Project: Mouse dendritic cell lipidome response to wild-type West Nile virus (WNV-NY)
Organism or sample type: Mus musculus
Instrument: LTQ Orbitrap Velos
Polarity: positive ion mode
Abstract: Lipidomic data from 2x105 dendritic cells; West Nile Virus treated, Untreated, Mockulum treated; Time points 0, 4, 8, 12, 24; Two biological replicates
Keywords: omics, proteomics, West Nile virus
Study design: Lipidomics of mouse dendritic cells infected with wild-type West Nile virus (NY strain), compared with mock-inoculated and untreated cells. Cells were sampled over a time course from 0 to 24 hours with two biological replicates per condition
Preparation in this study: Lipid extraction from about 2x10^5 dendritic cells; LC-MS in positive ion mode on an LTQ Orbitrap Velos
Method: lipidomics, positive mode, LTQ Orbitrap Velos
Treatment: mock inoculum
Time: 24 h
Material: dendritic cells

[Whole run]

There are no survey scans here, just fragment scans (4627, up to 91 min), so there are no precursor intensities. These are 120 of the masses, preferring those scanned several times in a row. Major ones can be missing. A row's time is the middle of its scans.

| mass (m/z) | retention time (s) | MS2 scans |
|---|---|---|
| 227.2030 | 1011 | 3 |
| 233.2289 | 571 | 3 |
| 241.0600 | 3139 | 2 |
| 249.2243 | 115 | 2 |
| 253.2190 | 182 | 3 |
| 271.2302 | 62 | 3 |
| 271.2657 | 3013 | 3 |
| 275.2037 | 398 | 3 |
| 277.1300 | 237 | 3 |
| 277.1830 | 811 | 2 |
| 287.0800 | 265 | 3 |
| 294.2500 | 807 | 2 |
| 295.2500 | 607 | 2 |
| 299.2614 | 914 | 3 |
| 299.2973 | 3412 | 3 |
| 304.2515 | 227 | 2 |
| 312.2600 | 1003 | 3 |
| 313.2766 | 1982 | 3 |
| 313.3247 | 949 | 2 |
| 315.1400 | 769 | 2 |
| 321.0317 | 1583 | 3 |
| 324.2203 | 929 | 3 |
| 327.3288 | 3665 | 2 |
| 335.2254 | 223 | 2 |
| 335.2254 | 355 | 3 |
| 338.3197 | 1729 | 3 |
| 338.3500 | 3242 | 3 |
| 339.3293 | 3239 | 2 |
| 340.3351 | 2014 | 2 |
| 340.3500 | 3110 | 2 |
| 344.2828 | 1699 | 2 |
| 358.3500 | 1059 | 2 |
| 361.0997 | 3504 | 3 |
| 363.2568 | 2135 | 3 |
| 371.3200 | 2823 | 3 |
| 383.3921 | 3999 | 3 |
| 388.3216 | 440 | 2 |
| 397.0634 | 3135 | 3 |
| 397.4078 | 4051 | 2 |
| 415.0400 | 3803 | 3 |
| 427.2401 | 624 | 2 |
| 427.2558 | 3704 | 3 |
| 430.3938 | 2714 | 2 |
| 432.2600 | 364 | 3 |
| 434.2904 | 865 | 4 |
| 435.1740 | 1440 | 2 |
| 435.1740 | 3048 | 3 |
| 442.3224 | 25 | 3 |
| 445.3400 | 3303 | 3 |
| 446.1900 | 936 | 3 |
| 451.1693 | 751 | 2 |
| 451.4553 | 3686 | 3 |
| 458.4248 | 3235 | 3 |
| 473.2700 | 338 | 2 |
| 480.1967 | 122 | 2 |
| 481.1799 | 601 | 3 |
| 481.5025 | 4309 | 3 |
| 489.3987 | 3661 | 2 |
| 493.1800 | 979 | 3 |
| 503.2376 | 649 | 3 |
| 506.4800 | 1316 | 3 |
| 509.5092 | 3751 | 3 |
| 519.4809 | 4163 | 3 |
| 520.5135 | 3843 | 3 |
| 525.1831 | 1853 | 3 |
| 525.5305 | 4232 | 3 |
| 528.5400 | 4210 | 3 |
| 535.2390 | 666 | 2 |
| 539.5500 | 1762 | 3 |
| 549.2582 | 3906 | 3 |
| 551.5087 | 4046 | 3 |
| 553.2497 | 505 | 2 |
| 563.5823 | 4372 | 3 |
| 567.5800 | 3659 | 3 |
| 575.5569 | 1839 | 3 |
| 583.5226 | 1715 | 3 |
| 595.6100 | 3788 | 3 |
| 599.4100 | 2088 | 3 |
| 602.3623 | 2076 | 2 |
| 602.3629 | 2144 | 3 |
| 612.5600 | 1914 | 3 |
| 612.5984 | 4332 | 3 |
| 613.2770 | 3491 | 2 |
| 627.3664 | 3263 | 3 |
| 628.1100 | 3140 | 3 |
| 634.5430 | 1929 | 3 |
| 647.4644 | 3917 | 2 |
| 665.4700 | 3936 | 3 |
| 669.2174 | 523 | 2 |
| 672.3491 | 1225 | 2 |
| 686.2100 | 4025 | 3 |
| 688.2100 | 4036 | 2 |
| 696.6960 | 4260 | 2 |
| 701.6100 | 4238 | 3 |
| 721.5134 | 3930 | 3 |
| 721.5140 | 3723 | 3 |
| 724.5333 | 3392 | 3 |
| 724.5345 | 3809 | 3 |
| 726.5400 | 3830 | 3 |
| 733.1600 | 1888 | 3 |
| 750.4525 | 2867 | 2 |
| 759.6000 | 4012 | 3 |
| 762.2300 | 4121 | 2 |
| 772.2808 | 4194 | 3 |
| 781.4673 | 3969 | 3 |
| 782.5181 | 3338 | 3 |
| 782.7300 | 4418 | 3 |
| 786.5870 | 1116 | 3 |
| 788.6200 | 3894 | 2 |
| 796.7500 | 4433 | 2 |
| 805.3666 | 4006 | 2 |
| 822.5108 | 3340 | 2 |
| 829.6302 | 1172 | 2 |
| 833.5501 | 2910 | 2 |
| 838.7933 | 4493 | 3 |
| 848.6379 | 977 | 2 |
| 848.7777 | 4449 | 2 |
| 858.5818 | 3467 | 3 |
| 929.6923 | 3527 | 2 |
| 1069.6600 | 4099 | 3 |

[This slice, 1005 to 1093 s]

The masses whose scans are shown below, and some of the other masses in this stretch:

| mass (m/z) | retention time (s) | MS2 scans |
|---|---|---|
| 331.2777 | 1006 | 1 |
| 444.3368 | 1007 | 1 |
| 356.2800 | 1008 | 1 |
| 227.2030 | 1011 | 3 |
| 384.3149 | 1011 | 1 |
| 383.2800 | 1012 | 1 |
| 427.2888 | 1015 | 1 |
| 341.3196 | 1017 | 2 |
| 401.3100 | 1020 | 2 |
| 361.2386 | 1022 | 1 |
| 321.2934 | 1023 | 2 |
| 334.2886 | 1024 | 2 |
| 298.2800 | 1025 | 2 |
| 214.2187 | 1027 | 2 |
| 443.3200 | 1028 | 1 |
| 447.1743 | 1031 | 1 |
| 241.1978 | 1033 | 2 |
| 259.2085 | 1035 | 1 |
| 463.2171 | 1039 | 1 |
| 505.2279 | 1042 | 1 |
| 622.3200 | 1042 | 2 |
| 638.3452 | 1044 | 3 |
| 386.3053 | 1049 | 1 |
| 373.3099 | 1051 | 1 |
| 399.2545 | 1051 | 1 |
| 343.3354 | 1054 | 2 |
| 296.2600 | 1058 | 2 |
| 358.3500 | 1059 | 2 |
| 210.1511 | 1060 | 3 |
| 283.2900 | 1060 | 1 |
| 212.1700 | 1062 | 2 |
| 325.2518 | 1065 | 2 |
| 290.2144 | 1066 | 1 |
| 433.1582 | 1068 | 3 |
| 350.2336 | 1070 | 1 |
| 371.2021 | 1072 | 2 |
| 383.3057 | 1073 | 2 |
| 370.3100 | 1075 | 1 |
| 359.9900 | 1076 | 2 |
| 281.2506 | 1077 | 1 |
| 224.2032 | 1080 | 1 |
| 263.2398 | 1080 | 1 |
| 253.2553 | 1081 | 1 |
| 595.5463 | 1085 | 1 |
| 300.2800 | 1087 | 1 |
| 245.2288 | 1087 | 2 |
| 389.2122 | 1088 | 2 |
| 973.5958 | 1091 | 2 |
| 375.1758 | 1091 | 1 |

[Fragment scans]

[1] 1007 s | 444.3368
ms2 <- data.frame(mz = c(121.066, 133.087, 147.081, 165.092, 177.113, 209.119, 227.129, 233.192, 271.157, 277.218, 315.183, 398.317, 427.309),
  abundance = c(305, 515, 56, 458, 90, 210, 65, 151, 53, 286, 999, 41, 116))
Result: C24H46NO6+; most likely C24H42O6 as [M+NH4]+. No structure assigned. (p = 1.00).
Candidates for C24H42O6 [M+NH4]+, with the chance of each: CC(C)(C)CC(C)(C)c1ccc(OCCOCCOCCOCCOCCO)cc1, p=0.53; CCCCCC(C)(C)c1ccc(OCCOCCOCCOCCOCCO)cc1, p=0.04; something else, p=0.43
Fragment ions: 427.309 C24H43O6+ (NH3 lost); 315.183 C16H27O6+; 271.157 C14H23O5+; 233.192 C16H25O+; 227.129 C12H19O4+; 209.119 C12H17O3+; 165.092 C10H13O2+; 147.081 C10H11O+; 121.066 C8H9O+

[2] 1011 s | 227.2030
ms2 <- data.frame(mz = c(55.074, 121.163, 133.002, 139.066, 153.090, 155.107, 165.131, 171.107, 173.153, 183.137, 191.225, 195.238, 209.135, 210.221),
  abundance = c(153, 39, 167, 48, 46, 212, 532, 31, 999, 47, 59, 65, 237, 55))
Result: Ion formula C14H27O2+; adduct and structure open. A better scan would help confirm this.

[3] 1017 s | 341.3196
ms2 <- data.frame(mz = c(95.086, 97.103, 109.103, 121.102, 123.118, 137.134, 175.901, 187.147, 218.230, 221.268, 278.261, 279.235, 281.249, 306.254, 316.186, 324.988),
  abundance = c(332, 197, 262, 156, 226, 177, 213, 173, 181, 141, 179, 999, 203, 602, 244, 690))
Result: Best ion formula, uncertain: C20H41N2O2+. The call may need more than this one scan.

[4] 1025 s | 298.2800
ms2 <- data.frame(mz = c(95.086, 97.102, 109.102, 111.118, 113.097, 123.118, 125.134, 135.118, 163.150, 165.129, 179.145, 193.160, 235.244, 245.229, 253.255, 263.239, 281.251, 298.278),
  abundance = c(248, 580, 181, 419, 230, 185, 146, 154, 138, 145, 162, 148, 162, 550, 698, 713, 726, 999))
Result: Small ions: 97.102 C7H13+, 95.086 C7H11+.

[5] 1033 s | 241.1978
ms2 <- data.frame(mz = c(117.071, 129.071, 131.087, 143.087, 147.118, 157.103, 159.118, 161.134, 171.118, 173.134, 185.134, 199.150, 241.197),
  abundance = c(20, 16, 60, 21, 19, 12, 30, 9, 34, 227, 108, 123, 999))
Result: Ion formula C18H25+; adduct and structure open. (p = 0.99).
Fragment ions: 241.197 C18H25+ (precursor); 199.150 C15H19+ (C3H6 lost); 185.134 C14H17+ (C4H8 lost); 173.134 C13H17+ (C5H8 lost); 171.118 C13H15+ (C5H10 lost); 159.118 C12H15+ (C6H10 lost); 157.103 C12H13+ (C6H12 lost); 147.118 C11H15+ (C7H10 lost); 143.087 C11H11+ (C7H14 lost); 131.087 C10H11+; 129.071 C10H9+; 117.071 C9H9+

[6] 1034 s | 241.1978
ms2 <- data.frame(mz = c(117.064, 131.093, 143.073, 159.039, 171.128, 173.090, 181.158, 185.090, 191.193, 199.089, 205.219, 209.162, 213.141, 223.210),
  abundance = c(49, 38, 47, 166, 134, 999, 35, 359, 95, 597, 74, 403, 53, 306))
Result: Ion formula C18H25+; adduct and structure open. A better scan would help confirm this. Some main peaks are unassigned, so the spectrum may be mixed.

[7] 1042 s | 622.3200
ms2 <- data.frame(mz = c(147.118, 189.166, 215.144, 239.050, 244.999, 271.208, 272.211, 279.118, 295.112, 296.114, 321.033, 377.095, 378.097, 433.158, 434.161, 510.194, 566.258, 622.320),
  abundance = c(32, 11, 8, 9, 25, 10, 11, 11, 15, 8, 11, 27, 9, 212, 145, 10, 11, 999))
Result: Best ion formula, uncertain: C33H51O7P2+. What was isolated is the M+1 isotope of that ion. (p = 0.73)

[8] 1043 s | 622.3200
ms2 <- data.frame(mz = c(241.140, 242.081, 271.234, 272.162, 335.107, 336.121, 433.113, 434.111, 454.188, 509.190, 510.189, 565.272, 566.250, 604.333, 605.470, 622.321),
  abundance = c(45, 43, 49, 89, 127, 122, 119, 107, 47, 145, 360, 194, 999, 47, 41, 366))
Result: Best ion formula, uncertain: C33H51O7P2+. What was isolated is the M+1 isotope of that ion.

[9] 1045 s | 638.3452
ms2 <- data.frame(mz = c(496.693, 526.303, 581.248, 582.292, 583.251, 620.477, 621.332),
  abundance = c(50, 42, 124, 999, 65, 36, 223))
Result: Formula candidates: C29H52NO14+ 0.13.

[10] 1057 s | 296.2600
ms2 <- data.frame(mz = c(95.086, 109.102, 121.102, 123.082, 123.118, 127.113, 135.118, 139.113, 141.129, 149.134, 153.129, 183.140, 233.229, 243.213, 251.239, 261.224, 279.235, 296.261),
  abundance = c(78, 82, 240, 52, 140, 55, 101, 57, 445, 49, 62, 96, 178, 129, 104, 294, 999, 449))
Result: Ion formula C18H34NO2+; adduct and structure open. A better scan would help confirm this. (p = 0.92).
Fragment ions: 296.261 C18H34NO2+ (precursor); 279.235 C18H31O2+ (NH3 lost); 261.224 C18H29O+ (H2O + NH3 lost); 251.239 C17H31O+ (CH3NO lost); 243.213 C18H27+ (2 H2O + NH3 lost); 233.229 C17H29+ (CH5NO2 lost); 183.140 C11H19O2+; 153.129 C10H17O+; 149.134 C11H17+; 141.129 C9H17O+; 139.113 C9H15O+; 135.118 C10H15+; 127.113 C8H15O+; 123.118 C9H15+; 123.082 C8H11O+; 121.102 C9H13+; 109.102 C8H13+; 95.086 C7H11+

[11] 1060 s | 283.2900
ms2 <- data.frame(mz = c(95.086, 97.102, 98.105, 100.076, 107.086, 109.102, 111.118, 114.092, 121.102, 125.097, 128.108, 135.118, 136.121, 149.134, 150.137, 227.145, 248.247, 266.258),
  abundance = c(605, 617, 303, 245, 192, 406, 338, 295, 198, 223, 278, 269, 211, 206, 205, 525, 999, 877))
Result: Unknown.

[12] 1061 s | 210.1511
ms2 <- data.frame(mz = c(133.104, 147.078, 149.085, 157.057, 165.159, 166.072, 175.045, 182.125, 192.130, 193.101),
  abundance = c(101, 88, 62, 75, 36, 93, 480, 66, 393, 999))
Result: Best ion formula, uncertain: C12H20NO2+. A better scan would help confirm this. Some main peaks are unassigned, so the spectrum may be mixed.

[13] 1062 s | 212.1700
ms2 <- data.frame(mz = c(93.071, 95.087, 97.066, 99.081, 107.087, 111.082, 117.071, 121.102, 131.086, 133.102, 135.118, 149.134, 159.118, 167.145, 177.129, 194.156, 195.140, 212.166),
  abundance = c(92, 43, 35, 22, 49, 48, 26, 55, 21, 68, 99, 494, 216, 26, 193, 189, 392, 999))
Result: Unassigned.

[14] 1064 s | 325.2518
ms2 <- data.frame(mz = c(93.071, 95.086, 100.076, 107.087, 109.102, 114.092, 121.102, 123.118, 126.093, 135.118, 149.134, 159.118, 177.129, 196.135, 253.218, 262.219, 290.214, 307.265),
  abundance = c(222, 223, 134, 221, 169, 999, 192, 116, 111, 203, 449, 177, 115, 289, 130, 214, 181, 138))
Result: Best ion formula, uncertain: C18H33N2O3+. Another ion of the same compound would help confirm this. (p = 0.73).
Fragment ions: 290.214 C18H28NO2+ (H2O + NH3 lost); 262.219 C17H28NO+ (CH5NO2 lost); 253.218 C16H29O2+ (C2H4N2O lost); 196.135 C11H18NO2+; 177.129 C12H17O+; 159.118 C12H15+; 149.134 C11H17+; 135.118 C10H15+; 126.093 C7H12NO+; 123.118 C9H15+; 121.102 C9H13+; 114.092 C6H12NO+; 109.102 C8H13+; 107.087 C8H11+; 100.076 C5H10NO+; 95.086 C7H11+; 93.071 C7H9+

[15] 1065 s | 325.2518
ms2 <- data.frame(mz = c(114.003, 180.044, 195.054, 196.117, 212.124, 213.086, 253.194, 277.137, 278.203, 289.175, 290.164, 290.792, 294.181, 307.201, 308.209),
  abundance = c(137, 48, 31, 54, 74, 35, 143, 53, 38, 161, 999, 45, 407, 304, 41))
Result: Best ion formula, uncertain: C18H33N2O3+. Another ion of the same compound would help confirm this. Some main peaks are unassigned, so the spectrum may be mixed.

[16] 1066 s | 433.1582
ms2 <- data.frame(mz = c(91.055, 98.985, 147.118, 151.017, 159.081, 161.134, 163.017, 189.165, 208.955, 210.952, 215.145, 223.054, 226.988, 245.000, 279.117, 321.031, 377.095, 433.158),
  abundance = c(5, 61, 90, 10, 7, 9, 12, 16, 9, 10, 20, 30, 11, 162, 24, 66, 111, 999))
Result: Losses from the precursor: C4H8 to 377.095. Small ions: 161.134 C12H17+, 147.118 C11H15+. Formula candidates: C19H31O7P2+ 0.38; C24H27NaO4P+ 0.10.

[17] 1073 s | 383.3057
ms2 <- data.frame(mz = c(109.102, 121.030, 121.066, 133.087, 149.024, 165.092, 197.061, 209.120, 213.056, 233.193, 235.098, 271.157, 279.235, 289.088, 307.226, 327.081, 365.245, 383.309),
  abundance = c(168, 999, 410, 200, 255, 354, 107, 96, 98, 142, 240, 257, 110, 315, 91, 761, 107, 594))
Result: Small ions: 165.092 C10H13O2+, 149.024 C8H5O3+, 133.087 C6H13O3+, 121.066 C8H9O+, 109.102 C8H13+. Possible markers: 149.024 (phthalate), 133.087 (polyethylene glycol unit).

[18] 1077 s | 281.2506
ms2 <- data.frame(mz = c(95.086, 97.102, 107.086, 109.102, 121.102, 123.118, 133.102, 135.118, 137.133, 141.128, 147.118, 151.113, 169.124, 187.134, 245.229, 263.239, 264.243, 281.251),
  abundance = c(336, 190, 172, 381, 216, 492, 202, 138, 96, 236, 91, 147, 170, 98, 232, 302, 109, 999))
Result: Ion formula C18H33O2+; adduct and structure open. (p = 1.00).
Fragment ions: 281.251 C18H33O2+ (precursor); 263.239 C18H31O+ (H2O lost); 245.229 C18H29+ (2 H2O lost); 169.124 C10H17O2+; 151.113 C10H15O+; 147.118 C11H15+; 141.128 C9H17O+; 137.133 C10H17+; 135.118 C10H15+; 133.102 C10H13+; 123.118 C9H15+; 121.102 C9H13+; 109.102 C8H13+; 107.086 C8H11+; 97.102 C7H13+; 95.086 C7H11+

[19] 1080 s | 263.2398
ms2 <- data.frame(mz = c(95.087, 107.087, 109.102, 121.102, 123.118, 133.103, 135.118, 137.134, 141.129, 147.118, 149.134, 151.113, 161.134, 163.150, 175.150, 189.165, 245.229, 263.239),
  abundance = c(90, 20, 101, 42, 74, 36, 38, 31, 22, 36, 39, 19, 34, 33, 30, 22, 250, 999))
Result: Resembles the [M+H-H2O]+ spectrum of Lactobacillic acid (CCCCCCC1CC1CCCCCCCCCC(=O)O, m/z 279.2682); the precursor differs by -CH4. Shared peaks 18, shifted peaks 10. Ion formula C18H31O+. The formula is firmer than the structure.
Fragment ions: 263.239 C18H31O+ (precursor); 245.229 C18H29+ (H2O lost); 189.165 C14H21+ (C4H10O lost); 175.150 C13H19+ (C5H12O lost); 163.150 C12H19+; 161.134 C12H17+; 151.113 C10H15O+; 149.134 C11H17+; 147.118 C11H15+; 141.129 C9H17O+; 137.134 C10H17+; 135.118 C10H15+; 133.103 C10H13+; 123.118 C9H15+; 121.102 C9H13+; 109.102 C8H13+; 107.087 C8H11+; 95.087 C7H11+

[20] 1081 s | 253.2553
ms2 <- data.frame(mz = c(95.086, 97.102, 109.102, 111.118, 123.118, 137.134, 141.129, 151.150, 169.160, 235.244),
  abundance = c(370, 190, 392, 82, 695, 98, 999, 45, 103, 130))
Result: Ion formula C17H33O+; adduct and structure open. (p = 1.00).
Fragment ions: 235.244 C17H31+ (H2O lost); 169.160 C11H21O+ (C6H12 lost); 151.150 C11H19+; 141.129 C9H17O+; 137.134 C10H17+; 123.118 C9H15+; 111.118 C8H15+; 109.102 C8H13+; 97.102 C7H13+; 95.086 C7H11+

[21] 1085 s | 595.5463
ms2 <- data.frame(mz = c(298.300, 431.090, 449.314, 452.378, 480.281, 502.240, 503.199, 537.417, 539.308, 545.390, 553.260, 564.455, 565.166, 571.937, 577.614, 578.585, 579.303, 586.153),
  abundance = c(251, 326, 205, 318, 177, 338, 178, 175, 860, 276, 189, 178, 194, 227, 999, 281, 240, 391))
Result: Best ion formula, uncertain: C36H71N2O4+. Another ion of the same compound would help confirm this. Some main peaks are unassigned, so the spectrum may be mixed.

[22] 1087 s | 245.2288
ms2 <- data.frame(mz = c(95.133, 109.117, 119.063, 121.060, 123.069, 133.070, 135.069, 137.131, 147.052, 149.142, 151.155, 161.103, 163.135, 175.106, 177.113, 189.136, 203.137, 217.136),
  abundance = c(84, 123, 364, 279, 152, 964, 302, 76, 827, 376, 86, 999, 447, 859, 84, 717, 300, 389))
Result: Ion formula C18H29+; adduct and structure open. A better scan would help confirm this. Some main peaks are unassigned, so the spectrum may be mixed.

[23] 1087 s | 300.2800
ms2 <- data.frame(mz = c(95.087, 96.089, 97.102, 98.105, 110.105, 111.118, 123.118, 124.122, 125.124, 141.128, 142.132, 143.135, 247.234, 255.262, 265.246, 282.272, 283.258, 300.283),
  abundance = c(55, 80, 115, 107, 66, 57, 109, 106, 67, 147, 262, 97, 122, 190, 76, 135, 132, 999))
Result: Small ions: 97.102 C7H13+, 95.087 C7H11+.

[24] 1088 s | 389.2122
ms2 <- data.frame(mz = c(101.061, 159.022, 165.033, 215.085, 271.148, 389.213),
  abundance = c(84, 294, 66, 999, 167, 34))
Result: C19H34O6P+; most likely C19H33O6P as [M+H]+. No structure assigned. (p = 0.90). Likely class: Benzene and substituted derivatives.
Candidates for C19H33O6P [M+H]+, with the chance of each: CC(C)(C)c1ccc(OP(O)OCC(CO)(CO)CO)c(C(C)(C)C)c1, p=0.50; something else, p=0.50
Fragment ions: 389.213 C19H34O6P+ (precursor); 271.148 C14H24O3P+; 215.085 C10H16O3P+; 165.033 C5H10O4P+; 159.022 C6H8O3P+; 101.061 C5H9O2+

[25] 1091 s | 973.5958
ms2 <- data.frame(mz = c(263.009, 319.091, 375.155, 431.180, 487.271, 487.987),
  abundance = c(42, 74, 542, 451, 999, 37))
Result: C58H87O8P2+; most likely C29H43O4P as [2M+H]+. No structure assigned. Another ion of the same compound would help confirm this. (p = 0.84).
Fragment ions: 431.180 C27H28O3P+

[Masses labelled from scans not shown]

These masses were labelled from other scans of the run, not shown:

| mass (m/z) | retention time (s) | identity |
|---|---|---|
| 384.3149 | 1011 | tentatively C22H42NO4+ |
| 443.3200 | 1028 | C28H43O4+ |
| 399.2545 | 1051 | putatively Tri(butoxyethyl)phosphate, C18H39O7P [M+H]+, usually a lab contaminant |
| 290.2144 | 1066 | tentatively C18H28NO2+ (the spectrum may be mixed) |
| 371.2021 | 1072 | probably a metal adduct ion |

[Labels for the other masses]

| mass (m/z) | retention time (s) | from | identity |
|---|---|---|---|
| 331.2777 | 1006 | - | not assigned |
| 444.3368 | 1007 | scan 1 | probably C24H42O6 [M+NH4]+ |
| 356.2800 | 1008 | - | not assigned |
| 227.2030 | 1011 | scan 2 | probably C14H27O2+ |
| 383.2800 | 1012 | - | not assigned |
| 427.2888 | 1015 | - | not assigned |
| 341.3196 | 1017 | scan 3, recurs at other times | tentatively C20H41N2O2+ (perhaps background, or a peak's tail) |
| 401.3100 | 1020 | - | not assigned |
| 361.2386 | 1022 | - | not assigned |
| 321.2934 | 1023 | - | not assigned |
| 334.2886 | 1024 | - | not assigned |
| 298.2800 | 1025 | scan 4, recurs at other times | not assigned (perhaps background, or a peak's tail) |
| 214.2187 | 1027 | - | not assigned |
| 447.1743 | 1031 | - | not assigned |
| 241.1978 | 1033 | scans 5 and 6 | C18H25+ |
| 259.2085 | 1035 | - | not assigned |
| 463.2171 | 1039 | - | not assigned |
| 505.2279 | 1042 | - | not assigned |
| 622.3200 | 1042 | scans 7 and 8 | perhaps an isotope peak of C33H51O7P2+ |
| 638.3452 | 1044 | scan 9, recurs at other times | not assigned (perhaps background, or a peak's tail) |
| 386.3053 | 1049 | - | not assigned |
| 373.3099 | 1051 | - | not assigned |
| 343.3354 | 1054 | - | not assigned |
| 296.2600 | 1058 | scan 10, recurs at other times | probably C18H34NO2+ (perhaps background, or a peak's tail) |
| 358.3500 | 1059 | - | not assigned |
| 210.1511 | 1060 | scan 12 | tentatively C12H20NO2+ (the spectrum may be mixed) |
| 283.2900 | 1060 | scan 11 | not assigned |
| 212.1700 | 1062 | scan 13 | not assigned |
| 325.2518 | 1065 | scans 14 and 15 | tentatively C18H33N2O3+ |
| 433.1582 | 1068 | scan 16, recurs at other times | not assigned (perhaps background, or a peak's tail) |
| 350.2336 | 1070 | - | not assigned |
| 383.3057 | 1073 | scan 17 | not assigned |
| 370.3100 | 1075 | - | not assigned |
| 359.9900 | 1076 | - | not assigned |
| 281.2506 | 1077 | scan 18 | C18H33O2+ |
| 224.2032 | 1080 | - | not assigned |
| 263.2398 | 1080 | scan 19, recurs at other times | C18H31O+ (perhaps background, or a peak's tail) |
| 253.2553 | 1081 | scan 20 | C17H33O+ |
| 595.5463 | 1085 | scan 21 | tentatively C36H71N2O4+ (the spectrum may be mixed) |
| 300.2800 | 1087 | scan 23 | not assigned |
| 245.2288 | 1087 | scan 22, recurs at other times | probably C18H29+ (the spectrum may be mixed) (perhaps background, or a peak's tail) |
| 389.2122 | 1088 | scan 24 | probably C19H33O6P [M+H]+ |
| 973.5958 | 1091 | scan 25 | probably C29H43O4P [2M+H]+ |
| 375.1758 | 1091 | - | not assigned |